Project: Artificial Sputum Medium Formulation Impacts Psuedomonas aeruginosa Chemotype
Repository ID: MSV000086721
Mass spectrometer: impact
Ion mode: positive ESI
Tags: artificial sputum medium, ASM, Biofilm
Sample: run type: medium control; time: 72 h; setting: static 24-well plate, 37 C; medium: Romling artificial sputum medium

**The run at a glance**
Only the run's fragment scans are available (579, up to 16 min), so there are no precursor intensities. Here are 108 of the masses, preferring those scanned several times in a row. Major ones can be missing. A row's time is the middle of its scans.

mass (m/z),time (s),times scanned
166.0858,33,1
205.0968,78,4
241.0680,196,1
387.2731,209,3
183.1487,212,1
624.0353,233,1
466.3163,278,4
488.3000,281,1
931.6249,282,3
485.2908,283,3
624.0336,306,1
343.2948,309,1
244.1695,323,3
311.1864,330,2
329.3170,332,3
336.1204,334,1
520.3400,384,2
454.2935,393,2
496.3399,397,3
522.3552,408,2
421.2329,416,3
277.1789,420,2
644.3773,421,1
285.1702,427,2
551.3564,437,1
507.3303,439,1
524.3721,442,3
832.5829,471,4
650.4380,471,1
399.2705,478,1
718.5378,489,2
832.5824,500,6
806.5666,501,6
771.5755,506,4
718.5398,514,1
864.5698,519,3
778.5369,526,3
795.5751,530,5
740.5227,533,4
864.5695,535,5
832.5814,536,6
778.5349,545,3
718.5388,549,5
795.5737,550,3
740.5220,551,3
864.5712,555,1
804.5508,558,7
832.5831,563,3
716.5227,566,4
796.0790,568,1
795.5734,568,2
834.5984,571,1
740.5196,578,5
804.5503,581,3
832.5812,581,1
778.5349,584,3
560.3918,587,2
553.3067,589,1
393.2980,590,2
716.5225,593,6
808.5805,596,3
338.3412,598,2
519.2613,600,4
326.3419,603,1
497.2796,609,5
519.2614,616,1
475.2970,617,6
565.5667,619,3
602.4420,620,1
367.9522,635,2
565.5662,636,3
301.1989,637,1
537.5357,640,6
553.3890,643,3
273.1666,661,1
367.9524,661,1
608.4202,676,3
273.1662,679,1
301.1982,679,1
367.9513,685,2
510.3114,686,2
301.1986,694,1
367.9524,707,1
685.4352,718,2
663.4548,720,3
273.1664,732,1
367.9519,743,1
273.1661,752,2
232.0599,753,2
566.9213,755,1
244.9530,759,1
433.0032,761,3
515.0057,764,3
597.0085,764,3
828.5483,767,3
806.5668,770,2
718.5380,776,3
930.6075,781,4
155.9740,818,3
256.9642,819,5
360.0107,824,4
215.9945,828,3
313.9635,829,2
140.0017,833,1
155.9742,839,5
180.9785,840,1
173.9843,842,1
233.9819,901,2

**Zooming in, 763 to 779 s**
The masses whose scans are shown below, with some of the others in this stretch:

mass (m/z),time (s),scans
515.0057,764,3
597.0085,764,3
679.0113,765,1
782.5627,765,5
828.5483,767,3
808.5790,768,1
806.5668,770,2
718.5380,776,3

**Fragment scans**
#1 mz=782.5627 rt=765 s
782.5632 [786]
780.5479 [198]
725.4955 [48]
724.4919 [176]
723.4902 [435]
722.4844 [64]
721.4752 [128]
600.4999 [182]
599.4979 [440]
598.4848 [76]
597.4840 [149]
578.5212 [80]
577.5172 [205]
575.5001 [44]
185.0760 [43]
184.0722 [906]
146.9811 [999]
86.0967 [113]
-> [M+Na]+ of C42H82NO8P. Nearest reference: PC 34:1; the fit is partial.

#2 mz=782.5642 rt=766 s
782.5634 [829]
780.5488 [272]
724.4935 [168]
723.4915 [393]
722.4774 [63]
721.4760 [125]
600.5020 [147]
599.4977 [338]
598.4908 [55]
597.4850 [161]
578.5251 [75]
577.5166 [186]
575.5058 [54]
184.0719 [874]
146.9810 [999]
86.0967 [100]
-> Fragment formulas: 723.4915 C39H73NaO8P+, 86.0967 C5H12N+. Tentative: PC 34:1 (C42H82NO8P, [M+Na]+).

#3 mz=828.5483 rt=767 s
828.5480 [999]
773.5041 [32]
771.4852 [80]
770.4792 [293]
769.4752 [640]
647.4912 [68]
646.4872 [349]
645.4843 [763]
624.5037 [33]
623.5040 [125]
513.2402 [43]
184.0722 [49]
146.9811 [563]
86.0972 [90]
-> Assigned ions: 624.5037 C40H66NO4+, 513.2402 C27H39NaO6P+, 86.0972 C5H12N+. Composition C46H80NNaO8P+; not identified further.

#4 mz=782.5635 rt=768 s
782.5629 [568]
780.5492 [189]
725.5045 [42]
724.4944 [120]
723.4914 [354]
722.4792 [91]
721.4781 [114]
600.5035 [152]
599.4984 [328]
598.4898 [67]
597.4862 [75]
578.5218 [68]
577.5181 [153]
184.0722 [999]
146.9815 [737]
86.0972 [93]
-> Fragments: 723.4914 C39H73NaO8P+, 146.9815 C2H5NaO4P+. C42H82NO8P, [M+Na]+: PC 34:1 or an isomer (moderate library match).

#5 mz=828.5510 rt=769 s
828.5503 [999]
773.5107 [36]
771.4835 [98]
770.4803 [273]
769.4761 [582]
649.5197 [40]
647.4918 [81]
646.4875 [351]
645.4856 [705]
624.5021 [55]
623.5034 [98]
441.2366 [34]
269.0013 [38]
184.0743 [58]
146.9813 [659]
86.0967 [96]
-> Assigned product ions: 769.4761 C43H71NaO8P+, 146.9813 C2H5NaO4P+, 86.0967 C5H12N+. Composition C46H80NNaO8P+; not identified further.

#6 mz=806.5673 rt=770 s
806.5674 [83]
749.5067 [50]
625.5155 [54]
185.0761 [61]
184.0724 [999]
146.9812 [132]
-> Composition C46H81NO8P+; not identified further.

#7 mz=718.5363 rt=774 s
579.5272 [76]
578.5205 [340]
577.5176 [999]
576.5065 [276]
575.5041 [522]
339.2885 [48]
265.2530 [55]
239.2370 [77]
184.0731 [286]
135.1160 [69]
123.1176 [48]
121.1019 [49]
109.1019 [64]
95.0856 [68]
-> Composition C39H77NO8P+; not identified further.

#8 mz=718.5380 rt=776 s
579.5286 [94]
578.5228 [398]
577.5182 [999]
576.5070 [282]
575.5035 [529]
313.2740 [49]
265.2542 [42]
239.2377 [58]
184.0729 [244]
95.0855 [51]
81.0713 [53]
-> Assigned ions: 577.5182 C37H69O4+, 575.5035 C37H67O4+. Composition C39H77NO8P+; not identified further. Class: Glycerophospholipids.

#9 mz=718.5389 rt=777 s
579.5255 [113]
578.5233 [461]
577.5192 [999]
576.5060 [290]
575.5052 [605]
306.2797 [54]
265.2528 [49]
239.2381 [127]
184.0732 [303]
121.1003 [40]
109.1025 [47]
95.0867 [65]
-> Fragments: 577.5192 C37H69O4+, 575.5052 C37H67O4+. Composition C39H77NO8P+; not identified further.

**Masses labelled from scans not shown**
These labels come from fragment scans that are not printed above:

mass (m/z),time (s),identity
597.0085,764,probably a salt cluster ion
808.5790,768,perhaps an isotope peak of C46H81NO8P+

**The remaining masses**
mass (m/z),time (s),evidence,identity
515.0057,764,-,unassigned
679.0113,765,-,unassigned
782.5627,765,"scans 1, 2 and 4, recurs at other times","tentatively PC 34:1 or an isomer, C42H82NO8P [M+Na]+ (perhaps background, or a peak's tail)"
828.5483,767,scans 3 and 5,C46H80NNaO8P+
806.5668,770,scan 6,C46H81NO8P+
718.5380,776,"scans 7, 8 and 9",C39H77NO8P+